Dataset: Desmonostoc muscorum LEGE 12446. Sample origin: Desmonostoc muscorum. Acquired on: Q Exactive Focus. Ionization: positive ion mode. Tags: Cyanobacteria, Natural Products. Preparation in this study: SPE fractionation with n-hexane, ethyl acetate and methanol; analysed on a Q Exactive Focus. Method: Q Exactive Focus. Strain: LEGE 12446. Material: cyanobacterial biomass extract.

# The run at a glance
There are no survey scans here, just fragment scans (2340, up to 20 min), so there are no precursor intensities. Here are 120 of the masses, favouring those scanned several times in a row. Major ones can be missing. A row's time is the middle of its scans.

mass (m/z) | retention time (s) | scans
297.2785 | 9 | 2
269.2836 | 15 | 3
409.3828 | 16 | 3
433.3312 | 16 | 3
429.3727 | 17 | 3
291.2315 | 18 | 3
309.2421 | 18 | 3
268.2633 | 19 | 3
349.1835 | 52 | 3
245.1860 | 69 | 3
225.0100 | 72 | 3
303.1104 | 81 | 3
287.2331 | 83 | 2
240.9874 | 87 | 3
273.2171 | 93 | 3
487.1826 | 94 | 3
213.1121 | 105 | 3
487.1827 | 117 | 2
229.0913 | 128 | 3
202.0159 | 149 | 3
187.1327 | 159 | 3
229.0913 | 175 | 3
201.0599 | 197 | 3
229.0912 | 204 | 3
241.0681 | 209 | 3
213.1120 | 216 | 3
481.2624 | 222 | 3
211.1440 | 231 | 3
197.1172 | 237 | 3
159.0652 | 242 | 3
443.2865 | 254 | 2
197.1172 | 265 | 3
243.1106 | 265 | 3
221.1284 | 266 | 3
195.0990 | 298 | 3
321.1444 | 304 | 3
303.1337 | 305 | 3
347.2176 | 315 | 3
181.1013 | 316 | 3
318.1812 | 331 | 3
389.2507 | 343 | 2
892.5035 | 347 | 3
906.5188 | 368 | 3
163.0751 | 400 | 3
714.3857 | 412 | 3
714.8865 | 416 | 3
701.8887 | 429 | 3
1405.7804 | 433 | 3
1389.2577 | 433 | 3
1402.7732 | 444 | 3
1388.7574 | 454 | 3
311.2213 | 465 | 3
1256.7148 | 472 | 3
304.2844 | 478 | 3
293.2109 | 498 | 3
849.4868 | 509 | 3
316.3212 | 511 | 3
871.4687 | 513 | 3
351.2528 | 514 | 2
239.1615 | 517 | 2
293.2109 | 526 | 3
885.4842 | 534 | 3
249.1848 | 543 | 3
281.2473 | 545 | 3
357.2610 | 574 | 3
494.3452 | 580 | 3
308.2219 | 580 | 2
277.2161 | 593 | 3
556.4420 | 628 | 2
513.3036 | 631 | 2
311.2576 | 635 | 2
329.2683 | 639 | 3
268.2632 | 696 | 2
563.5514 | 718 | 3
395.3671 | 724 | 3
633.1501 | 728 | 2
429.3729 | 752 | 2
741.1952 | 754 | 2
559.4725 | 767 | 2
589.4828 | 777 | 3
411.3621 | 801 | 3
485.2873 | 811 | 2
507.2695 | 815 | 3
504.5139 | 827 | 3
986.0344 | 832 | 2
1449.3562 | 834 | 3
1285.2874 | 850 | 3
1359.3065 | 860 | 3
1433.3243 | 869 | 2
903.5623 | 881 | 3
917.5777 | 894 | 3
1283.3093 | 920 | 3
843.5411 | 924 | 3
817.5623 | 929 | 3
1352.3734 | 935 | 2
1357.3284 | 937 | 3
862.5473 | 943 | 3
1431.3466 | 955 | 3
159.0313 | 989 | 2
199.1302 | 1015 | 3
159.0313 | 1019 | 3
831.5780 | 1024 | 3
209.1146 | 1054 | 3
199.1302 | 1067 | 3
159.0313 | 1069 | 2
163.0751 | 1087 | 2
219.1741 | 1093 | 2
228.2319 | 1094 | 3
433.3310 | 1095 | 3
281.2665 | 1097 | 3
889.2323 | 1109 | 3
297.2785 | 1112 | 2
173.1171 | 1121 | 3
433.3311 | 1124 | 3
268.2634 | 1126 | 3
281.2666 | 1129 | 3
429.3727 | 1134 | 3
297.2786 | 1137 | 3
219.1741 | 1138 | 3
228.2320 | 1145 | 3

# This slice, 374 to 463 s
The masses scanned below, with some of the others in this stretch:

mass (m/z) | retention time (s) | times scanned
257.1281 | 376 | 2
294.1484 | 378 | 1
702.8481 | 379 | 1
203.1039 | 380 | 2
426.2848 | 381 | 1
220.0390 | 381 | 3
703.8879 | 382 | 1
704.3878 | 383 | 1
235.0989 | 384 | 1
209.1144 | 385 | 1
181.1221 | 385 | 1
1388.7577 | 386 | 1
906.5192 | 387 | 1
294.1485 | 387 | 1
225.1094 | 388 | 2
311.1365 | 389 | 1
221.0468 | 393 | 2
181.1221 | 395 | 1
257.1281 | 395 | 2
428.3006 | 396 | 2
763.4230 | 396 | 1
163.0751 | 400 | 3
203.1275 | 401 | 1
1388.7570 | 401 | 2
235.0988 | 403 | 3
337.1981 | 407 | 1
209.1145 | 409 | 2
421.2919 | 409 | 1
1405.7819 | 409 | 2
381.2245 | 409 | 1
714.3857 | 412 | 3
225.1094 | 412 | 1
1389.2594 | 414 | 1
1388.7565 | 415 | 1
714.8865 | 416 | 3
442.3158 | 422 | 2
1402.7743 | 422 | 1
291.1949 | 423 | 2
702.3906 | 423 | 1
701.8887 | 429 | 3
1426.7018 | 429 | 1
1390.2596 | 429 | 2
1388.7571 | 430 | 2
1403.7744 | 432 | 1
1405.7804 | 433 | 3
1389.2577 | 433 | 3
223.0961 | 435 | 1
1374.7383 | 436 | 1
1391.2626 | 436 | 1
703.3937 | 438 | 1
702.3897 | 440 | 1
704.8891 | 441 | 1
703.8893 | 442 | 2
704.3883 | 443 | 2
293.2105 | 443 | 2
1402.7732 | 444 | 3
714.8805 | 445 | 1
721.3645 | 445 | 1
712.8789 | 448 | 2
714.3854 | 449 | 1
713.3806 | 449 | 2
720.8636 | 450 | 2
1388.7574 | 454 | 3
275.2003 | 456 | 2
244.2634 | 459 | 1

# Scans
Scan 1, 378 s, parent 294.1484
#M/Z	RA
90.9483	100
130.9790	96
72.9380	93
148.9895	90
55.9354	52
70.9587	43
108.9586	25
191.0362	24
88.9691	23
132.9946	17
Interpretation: Probably not a sample metabolite as such: iron adduct ion, FeC13H29NONa+.

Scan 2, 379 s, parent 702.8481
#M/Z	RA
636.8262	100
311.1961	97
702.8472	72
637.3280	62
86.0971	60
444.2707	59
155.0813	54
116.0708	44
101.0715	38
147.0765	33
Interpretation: By mass alone: 116.0708 C5H10NO2+, 101.0715 C4H9N2O+, 86.0971 C5H12N+. Commonly read as 86.0971 (leucine or isoleucine immonium), though other structures fit. No formula scored well. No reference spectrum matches.

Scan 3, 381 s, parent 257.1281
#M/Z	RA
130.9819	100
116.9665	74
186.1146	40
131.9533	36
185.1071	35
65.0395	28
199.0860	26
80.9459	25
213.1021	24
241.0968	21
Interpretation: No formula scored well. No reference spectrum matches.

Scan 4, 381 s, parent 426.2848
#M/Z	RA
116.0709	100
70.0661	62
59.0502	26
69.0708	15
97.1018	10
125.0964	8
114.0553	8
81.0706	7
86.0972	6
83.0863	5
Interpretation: C23H40NO6+; most likely C23H39NO6 as [M+H]+. No structure assigned. Class: Carboxylic acids and derivatives.
Annotated peaks:
- 59.0502 C3H7O+
- 69.0708 C5H9+
- 70.0661 C4H8N+
- 81.0706 C6H9+
- 83.0863 C6H11+
- 86.0972 C5H12N+
- 97.1018 C7H13+
- 114.0553 C5H8NO2+
- 116.0709 C5H10NO2+
- 125.0964 C8H13O+

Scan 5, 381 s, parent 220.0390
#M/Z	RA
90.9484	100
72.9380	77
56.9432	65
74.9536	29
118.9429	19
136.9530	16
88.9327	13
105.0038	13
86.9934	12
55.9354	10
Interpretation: Likely inorganic or metal-containing ion.

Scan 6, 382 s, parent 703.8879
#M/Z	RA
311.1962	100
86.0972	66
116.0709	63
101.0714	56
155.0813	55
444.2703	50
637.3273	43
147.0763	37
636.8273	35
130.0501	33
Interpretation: By mass alone: 116.0709 C5H10NO2+, 101.0714 C4H9N2O+, 86.0972 C5H12N+. Commonly read as 86.0972 (leucine or isoleucine immonium), though other structures fit. No formula scored well. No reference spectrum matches.

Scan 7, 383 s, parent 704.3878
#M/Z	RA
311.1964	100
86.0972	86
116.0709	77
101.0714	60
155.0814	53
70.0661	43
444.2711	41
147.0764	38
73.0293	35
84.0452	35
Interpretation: By mass alone: 116.0709 C5H10NO2+, 101.0714 C4H9N2O+, 86.0972 C5H12N+, 84.0452 C4H6NO+, 73.0293 C3H5O2+. Commonly read as 86.0972 (leucine or isoleucine immonium), 84.0452 (glutamate or glutamine fragment), though other structures fit. No formula scored well. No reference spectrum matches.

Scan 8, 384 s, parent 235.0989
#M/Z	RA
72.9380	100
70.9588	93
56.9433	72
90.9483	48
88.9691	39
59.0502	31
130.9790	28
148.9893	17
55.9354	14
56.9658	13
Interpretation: Probably not a sample metabolite as such: iron adduct ion, FeC9H23O3+.

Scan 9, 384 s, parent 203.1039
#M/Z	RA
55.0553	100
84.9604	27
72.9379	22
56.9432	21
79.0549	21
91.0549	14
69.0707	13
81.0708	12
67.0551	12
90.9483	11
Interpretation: Composition C11H16NaO2+; not identified further. Another ion of the same compound would help confirm this.
Annotated peaks:
- 55.0553 C4H7+ (loss of C7H9NaO2)
- 67.0551 C5H7+ (loss of C6H9NaO2)
- 69.0707 C5H9+ (loss of C6H7NaO2)
- 79.0549 C6H7+ (loss of C5H9NaO2)
- 81.0708 C6H9+ (loss of C5H7NaO2)
- 91.0549 C7H7+ (loss of C4H9NaO2)

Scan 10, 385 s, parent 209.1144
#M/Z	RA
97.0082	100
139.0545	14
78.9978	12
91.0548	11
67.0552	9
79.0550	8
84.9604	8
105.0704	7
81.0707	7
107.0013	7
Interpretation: Ion formula probably C10H18NaO3+. The call may need more than this one scan. Much of the strong signal is not assigned to this ion.

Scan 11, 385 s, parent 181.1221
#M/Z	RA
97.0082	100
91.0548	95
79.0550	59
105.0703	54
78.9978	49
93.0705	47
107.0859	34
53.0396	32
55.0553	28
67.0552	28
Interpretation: C11H17O2+; most likely C11H16O2 as [M+H]+. No structure assigned.
Structure candidates for C11H16O2 [M+H]+, most likely first:
- Dihydroactinidiolide, CC1(C)CCCC2(C)OC(=O)C=C12, p=0.11
- 6,6,8-trimethyl-2-oxabicyclo[3.3.1]non-7-en-3-one, CC1=CC(C)(C)C2CC(=O)OC1C2, p=0.03
- 5-methyl-6-[(1E,3E)-penta-1,3-dienyl]oxan-2-one, CC=CC=CC1OC(=O)CCC1C, p=0.03
- other, p=0.83
Annotated peaks:
- 53.0396 C4H5+ (loss of C7H12O2)
- 55.0553 C4H7+ (loss of C7H10O2)
- 67.0552 C5H7+ (loss of C6H10O2)
- 79.0550 C6H7+ (loss of C5H10O2)
- 91.0548 C7H7+ (loss of C4H10O2)
- 93.0705 C7H9+ (loss of C4H8O2)
- 105.0703 C8H9+ (loss of C3H8O2)
- 107.0859 C8H11+ (loss of C3H6O2)

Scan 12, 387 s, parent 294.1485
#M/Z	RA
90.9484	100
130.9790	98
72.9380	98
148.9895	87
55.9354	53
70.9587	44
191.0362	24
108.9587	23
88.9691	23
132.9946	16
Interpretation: Probably not a sample metabolite as such: iron adduct ion, FeC13H29NONa+.

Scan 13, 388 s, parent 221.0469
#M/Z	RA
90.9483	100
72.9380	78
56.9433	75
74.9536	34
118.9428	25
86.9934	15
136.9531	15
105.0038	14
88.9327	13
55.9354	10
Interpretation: Likely inorganic or metal-containing ion.

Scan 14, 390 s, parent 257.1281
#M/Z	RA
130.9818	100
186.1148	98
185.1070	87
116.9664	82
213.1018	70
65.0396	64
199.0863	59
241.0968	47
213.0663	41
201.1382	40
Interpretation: Ion formula probably C15H17N2O2+. The call may need more than this one scan.

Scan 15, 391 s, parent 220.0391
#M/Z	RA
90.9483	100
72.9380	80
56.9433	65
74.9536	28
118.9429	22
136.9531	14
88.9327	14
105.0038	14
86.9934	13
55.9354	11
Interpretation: Likely inorganic or metal-containing ion.

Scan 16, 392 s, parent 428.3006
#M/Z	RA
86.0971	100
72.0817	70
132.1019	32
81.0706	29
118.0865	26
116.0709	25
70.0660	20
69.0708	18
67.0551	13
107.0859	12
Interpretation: Ion formula probably C23H42NO6+.
Annotated peaks:
- 67.0551 C5H7+
- 69.0708 C5H9+
- 70.0660 C4H8N+
- 72.0817 C4H10N+
- 81.0706 C6H9+
- 86.0971 C5H12N+
- 107.0859 C8H11+
- 116.0709 C5H10NO2+
- 118.0865 C5H12NO2+
- 132.1019 C6H14NO2+

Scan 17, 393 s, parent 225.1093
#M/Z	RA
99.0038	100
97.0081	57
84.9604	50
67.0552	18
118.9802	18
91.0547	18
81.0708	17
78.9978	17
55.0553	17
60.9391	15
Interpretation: Ion formula probably C10H18NaO4+. Another ion of the same compound would help confirm this.

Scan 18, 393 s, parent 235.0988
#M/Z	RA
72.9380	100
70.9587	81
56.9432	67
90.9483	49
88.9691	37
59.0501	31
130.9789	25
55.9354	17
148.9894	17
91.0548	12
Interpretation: Probably not a sample metabolite as such: iron adduct ion, FeC9H23O3+.

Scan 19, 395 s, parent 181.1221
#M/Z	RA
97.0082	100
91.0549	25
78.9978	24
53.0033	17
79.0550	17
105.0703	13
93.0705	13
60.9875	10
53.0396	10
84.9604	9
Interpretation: C11H17O2+; most likely C11H16O2 as [M+H]+. No structure assigned. Much of the strong signal is not assigned to this ion.

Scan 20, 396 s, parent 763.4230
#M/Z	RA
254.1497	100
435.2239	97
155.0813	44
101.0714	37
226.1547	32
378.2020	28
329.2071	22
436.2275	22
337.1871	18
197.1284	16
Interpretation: By mass alone: 101.0714 C4H9N2O+. No formula scored well. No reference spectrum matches.

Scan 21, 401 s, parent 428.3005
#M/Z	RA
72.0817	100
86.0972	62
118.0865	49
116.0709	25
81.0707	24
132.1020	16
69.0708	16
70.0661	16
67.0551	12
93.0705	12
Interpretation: Ion formula probably C23H42NO6+.
Annotated peaks:
- 67.0551 C5H7+
- 69.0708 C5H9+
- 70.0661 C4H8N+
- 72.0817 C4H10N+
- 81.0707 C6H9+
- 86.0972 C5H12N+
- 93.0705 C7H9+
- 116.0709 C5H10NO2+
- 118.0865 C5H12NO2+
- 132.1020 C6H14NO2+

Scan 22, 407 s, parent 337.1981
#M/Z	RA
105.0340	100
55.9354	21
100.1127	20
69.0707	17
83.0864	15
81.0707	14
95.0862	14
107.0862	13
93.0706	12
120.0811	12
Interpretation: By mass alone: 120.0811 C8H10N+, 107.0862 C8H11+, 100.1127 C6H14N+, 95.0862 C7H11+, 93.0706 C7H9+, 83.0864 C6H11+, 81.0707 C6H9+, 69.0707 C5H9+. No formula scored well. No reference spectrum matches.

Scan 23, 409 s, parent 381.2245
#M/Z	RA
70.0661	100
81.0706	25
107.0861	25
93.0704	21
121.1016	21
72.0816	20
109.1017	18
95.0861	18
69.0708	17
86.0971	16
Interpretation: By mass alone: 121.1016 C9H13+, 109.1017 C8H13+, 107.0861 C8H11+, 95.0861 C7H11+, 93.0704 C7H9+, 86.0971 C5H12N+, 81.0706 C6H9+, 72.0816 C4H10N+, 70.0661 C4H8N+. Commonly read as 86.0971 (leucine or isoleucine immonium), 70.0661 (proline immonium), though other structures fit. No formula scored well. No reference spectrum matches.

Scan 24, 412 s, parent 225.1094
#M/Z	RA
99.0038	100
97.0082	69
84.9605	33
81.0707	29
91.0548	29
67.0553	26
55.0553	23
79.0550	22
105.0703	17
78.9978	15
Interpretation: Ion formula probably C10H18NaO4+. Another ion of the same compound would help confirm this.

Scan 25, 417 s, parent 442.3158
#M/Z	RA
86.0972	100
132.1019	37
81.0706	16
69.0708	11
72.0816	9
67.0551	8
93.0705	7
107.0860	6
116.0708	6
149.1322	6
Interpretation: C24H44NO6+; most likely C24H43NO6 as [M+H]+. No structure assigned. Class: Carboxylic acids and derivatives.
Annotated peaks:
- 67.0551 C5H7+
- 69.0708 C5H9+
- 72.0816 C4H10N+
- 81.0706 C6H9+
- 86.0972 C5H12N+
- 93.0705 C7H9+
- 107.0860 C8H11+
- 116.0708 C5H10NO2+
- 132.1019 C6H14NO2+

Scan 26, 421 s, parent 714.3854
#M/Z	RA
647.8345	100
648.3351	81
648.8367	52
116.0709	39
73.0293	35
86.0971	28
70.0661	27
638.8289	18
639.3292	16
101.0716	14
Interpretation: By mass alone: 116.0709 C5H10NO2+, 101.0716 C4H9N2O+, 86.0971 C5H12N+, 73.0293 C3H5O2+. Commonly read as 86.0971 (leucine or isoleucine immonium), though other structures fit. No formula scored well. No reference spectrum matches.

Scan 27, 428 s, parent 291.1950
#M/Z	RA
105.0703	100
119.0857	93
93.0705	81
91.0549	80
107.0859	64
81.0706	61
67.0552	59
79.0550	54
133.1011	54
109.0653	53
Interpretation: Composition C18H27O3+; not identified further.
Annotated peaks:
- 67.0552 C5H7+
- 79.0550 C6H7+
- 81.0706 C6H9+
- 91.0549 C7H7+
- 93.0705 C7H9+ (loss of C11H18O3)
- 105.0703 C8H9+ (loss of C10H18O3)
- 107.0859 C8H11+ (loss of C10H16O3)
- 109.0653 C7H9O+ (loss of C11H18O2)
- 119.0857 C9H11+ (loss of C9H16O3)
- 133.1011 C10H13+ (loss of C8H14O3)

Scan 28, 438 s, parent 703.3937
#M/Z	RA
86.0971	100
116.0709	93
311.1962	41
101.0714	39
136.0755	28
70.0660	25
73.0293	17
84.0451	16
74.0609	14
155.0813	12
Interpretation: By mass alone: 116.0709 C5H10NO2+, 101.0714 C4H9N2O+, 86.0971 C5H12N+, 84.0451 C4H6NO+, 74.0609 C3H8NO+, 73.0293 C3H5O2+, 70.0660 C4H8N+. Commonly read as 86.0971 (leucine or isoleucine immonium), 84.0451 (glutamate or glutamine fragment), 70.0660 (proline immonium), though other structures fit. No formula scored well. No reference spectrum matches.

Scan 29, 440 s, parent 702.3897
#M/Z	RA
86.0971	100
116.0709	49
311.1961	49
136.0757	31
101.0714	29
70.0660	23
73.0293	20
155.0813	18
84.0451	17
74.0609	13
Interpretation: By mass alone: 116.0709 C5H10NO2+, 101.0714 C4H9N2O+, 86.0971 C5H12N+, 84.0451 C4H6NO+, 74.0609 C3H8NO+, 73.0293 C3H5O2+, 70.0660 C4H8N+. Commonly read as 86.0971 (leucine or isoleucine immonium), 84.0451 (glutamate or glutamine fragment), 70.0660 (proline immonium), though other structures fit. No formula scored well. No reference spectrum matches.

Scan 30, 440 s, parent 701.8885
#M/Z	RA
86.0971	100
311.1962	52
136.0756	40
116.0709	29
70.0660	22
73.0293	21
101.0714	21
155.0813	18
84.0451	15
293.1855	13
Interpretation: By mass alone: 116.0709 C5H10NO2+, 101.0714 C4H9N2O+, 86.0971 C5H12N+, 84.0451 C4H6NO+, 73.0293 C3H5O2+, 70.0660 C4H8N+. Commonly read as 86.0971 (leucine or isoleucine immonium), 70.0660 (proline immonium), though other structures fit. No formula scored well. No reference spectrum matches.

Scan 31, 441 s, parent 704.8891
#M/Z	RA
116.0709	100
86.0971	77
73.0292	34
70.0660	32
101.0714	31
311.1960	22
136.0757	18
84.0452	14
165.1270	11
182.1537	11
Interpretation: By mass alone: 116.0709 C5H10NO2+, 101.0714 C4H9N2O+, 86.0971 C5H12N+, 84.0452 C4H6NO+, 73.0292 C3H5O2+, 70.0660 C4H8N+. Commonly read as 86.0971 (leucine or isoleucine immonium), 70.0660 (proline immonium), though other structures fit. No formula scored well. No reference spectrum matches.

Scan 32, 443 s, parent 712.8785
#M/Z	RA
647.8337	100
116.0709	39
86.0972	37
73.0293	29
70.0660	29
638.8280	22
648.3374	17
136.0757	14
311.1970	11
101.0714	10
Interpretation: By mass alone: 116.0709 C5H10NO2+, 101.0714 C4H9N2O+, 86.0972 C5H12N+, 73.0293 C3H5O2+, 70.0660 C4H8N+. Commonly read as 86.0972 (leucine or isoleucine immonium), 70.0660 (proline immonium), though other structures fit. No formula scored well. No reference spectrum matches.

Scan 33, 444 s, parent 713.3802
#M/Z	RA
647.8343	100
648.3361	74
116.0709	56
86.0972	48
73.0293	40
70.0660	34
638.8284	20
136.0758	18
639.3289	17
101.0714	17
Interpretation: By mass alone: 116.0709 C5H10NO2+, 101.0714 C4H9N2O+, 86.0972 C5H12N+, 73.0293 C3H5O2+, 70.0660 C4H8N+. Commonly read as 86.0972 (leucine or isoleucine immonium), 70.0660 (proline immonium), though other structures fit. No formula scored well. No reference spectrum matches.

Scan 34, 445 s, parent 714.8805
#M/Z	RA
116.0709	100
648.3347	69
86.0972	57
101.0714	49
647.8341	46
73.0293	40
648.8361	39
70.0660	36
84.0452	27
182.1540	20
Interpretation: By mass alone: 116.0709 C5H10NO2+, 101.0714 C4H9N2O+, 86.0972 C5H12N+, 84.0452 C4H6NO+, 73.0293 C3H5O2+, 70.0660 C4H8N+. Commonly read as 86.0972 (leucine or isoleucine immonium), 84.0452 (glutamate or glutamine fragment), 70.0660 (proline immonium), though other structures fit. No formula scored well. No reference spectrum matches.

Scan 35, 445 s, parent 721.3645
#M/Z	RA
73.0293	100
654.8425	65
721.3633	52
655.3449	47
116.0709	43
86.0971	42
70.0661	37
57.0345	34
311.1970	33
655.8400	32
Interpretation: By mass alone: 116.0709 C5H10NO2+, 86.0971 C5H12N+, 73.0293 C3H5O2+, 70.0661 C4H8N+. Commonly read as 86.0971 (leucine or isoleucine immonium), 70.0661 (proline immonium), though other structures fit. No formula scored well. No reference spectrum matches.

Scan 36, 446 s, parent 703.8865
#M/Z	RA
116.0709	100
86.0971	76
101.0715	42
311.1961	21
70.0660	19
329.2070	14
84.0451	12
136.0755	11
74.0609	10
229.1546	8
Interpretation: By mass alone: 116.0709 C5H10NO2+, 101.0715 C4H9N2O+, 86.0971 C5H12N+, 84.0451 C4H6NO+, 74.0609 C3H8NO+, 70.0660 C4H8N+. Commonly read as 86.0971 (leucine or isoleucine immonium), 70.0660 (proline immonium), though other structures fit. No formula scored well. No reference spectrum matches.

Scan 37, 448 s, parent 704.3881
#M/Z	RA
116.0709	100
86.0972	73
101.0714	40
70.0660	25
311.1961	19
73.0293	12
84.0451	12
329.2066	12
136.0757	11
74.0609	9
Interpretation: By mass alone: 116.0709 C5H10NO2+, 101.0714 C4H9N2O+, 86.0972 C5H12N+, 84.0451 C4H6NO+, 74.0609 C3H8NO+, 73.0293 C3H5O2+, 70.0660 C4H8N+. Commonly read as 86.0972 (leucine or isoleucine immonium), 70.0660 (proline immonium), though other structures fit. No formula scored well. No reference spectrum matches.

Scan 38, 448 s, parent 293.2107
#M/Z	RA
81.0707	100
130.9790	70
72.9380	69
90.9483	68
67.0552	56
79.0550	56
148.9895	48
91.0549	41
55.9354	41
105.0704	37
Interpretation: Composition C18H29O3+; not identified further.
Annotated peaks:
- 67.0552 C5H7+
- 79.0550 C6H7+
- 81.0707 C6H9+
- 91.0549 C7H7+
- 105.0704 C8H9+ (loss of C10H20O3)

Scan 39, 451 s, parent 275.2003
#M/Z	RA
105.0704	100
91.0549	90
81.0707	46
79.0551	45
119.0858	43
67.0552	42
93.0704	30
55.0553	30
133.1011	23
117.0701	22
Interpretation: Composition C18H27O2+; not identified further. Class: Fatty Acyls.
Annotated peaks:
- 55.0553 C4H7+
- 67.0552 C5H7+
- 79.0551 C6H7+ (loss of C12H20O2)
- 81.0707 C6H9+ (loss of C12H18O2)
- 91.0549 C7H7+ (loss of C11H20O2)
- 93.0704 C7H9+ (loss of C11H18O2)
- 105.0704 C8H9+ (loss of C10H18O2)
- 117.0701 C9H9+ (loss of C9H18O2)
- 119.0858 C9H11+ (loss of C9H16O2)
- 133.1011 C10H13+ (loss of C8H14O2)

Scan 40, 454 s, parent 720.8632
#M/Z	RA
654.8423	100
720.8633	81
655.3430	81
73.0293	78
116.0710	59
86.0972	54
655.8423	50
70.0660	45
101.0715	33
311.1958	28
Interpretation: By mass alone: 116.0710 C5H10NO2+, 101.0715 C4H9N2O+, 86.0972 C5H12N+, 73.0293 C3H5O2+, 70.0660 C4H8N+. Commonly read as 86.0972 (leucine or isoleucine immonium), 70.0660 (proline immonium), though other structures fit. No formula scored well. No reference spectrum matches.

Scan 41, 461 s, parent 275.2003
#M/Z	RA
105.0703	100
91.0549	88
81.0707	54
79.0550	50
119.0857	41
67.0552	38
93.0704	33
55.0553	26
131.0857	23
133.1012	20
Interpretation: Composition C18H27O2+; not identified further. Class: Fatty Acyls.
Annotated peaks:
- 55.0553 C4H7+
- 67.0552 C5H7+
- 79.0550 C6H7+ (loss of C12H20O2)
- 81.0707 C6H9+ (loss of C12H18O2)
- 91.0549 C7H7+ (loss of C11H20O2)
- 93.0704 C7H9+ (loss of C11H18O2)
- 105.0703 C8H9+ (loss of C10H18O2)
- 119.0857 C9H11+ (loss of C9H16O2)
- 131.0857 C10H11+ (loss of C8H16O2)
- 133.1012 C10H13+ (loss of C8H14O2)

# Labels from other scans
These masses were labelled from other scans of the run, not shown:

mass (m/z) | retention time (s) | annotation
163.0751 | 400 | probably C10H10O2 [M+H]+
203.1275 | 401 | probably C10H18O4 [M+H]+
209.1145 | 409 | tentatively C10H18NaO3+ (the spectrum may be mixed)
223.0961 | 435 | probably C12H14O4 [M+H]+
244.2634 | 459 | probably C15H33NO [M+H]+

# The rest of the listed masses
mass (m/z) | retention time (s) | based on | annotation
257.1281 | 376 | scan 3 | unassigned
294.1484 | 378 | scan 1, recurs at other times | probably an iron adduct ion (perhaps background, or a peak's tail)
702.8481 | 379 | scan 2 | unassigned
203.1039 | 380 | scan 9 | probably C11H16NaO2+
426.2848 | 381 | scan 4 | probably C23H39NO6 [M+H]+
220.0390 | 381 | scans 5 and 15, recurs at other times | probably an inorganic or metal-containing ion (perhaps background, or a peak's tail)
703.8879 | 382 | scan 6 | unassigned
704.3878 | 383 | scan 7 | unassigned
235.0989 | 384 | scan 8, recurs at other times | probably an iron adduct ion (perhaps background, or a peak's tail)
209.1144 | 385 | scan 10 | tentatively C10H18NaO3+ (the spectrum may be mixed)
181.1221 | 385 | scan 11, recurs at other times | probably C11H16O2 [M+H]+ (perhaps background, or a peak's tail)
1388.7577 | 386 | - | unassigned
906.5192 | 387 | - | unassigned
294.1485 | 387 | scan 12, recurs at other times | probably an iron adduct ion (perhaps background, or a peak's tail)
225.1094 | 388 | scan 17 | tentatively C10H18NaO4+
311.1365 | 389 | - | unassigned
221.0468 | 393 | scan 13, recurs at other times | probably an inorganic or metal-containing ion (perhaps background, or a peak's tail)
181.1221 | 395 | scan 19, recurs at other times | probably C11H16O2 [M+H]+ (the spectrum may be mixed) (perhaps background, or a peak's tail)
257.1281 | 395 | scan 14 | tentatively C15H17N2O2+
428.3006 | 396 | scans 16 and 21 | tentatively C23H42NO6+
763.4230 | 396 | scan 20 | unassigned
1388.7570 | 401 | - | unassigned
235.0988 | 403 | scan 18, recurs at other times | probably an iron adduct ion (perhaps background, or a peak's tail)
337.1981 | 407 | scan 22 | unassigned
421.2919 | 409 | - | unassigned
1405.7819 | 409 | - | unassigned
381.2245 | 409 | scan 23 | unassigned
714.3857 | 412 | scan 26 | unassigned
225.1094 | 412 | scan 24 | tentatively C10H18NaO4+
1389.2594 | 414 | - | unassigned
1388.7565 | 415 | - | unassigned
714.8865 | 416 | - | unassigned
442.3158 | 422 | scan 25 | probably C24H43NO6 [M+H]+
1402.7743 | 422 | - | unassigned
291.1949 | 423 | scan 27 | C18H27O3+
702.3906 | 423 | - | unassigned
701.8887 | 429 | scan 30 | unassigned
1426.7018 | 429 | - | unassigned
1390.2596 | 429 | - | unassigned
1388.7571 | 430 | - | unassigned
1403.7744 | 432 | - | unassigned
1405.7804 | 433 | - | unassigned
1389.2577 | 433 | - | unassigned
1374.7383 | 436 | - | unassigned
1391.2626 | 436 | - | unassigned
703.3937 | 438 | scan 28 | unassigned
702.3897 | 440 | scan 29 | unassigned
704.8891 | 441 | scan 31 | unassigned
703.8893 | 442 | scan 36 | unassigned
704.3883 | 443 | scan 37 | unassigned
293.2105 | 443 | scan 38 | C18H29O3+
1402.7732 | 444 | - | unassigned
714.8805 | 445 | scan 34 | unassigned
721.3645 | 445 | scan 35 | unassigned
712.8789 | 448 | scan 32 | unassigned
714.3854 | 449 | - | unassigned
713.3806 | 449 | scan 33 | unassigned
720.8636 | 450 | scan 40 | unassigned
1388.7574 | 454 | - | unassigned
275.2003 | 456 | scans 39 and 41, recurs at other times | C18H27O2+ (perhaps background, or a peak's tail)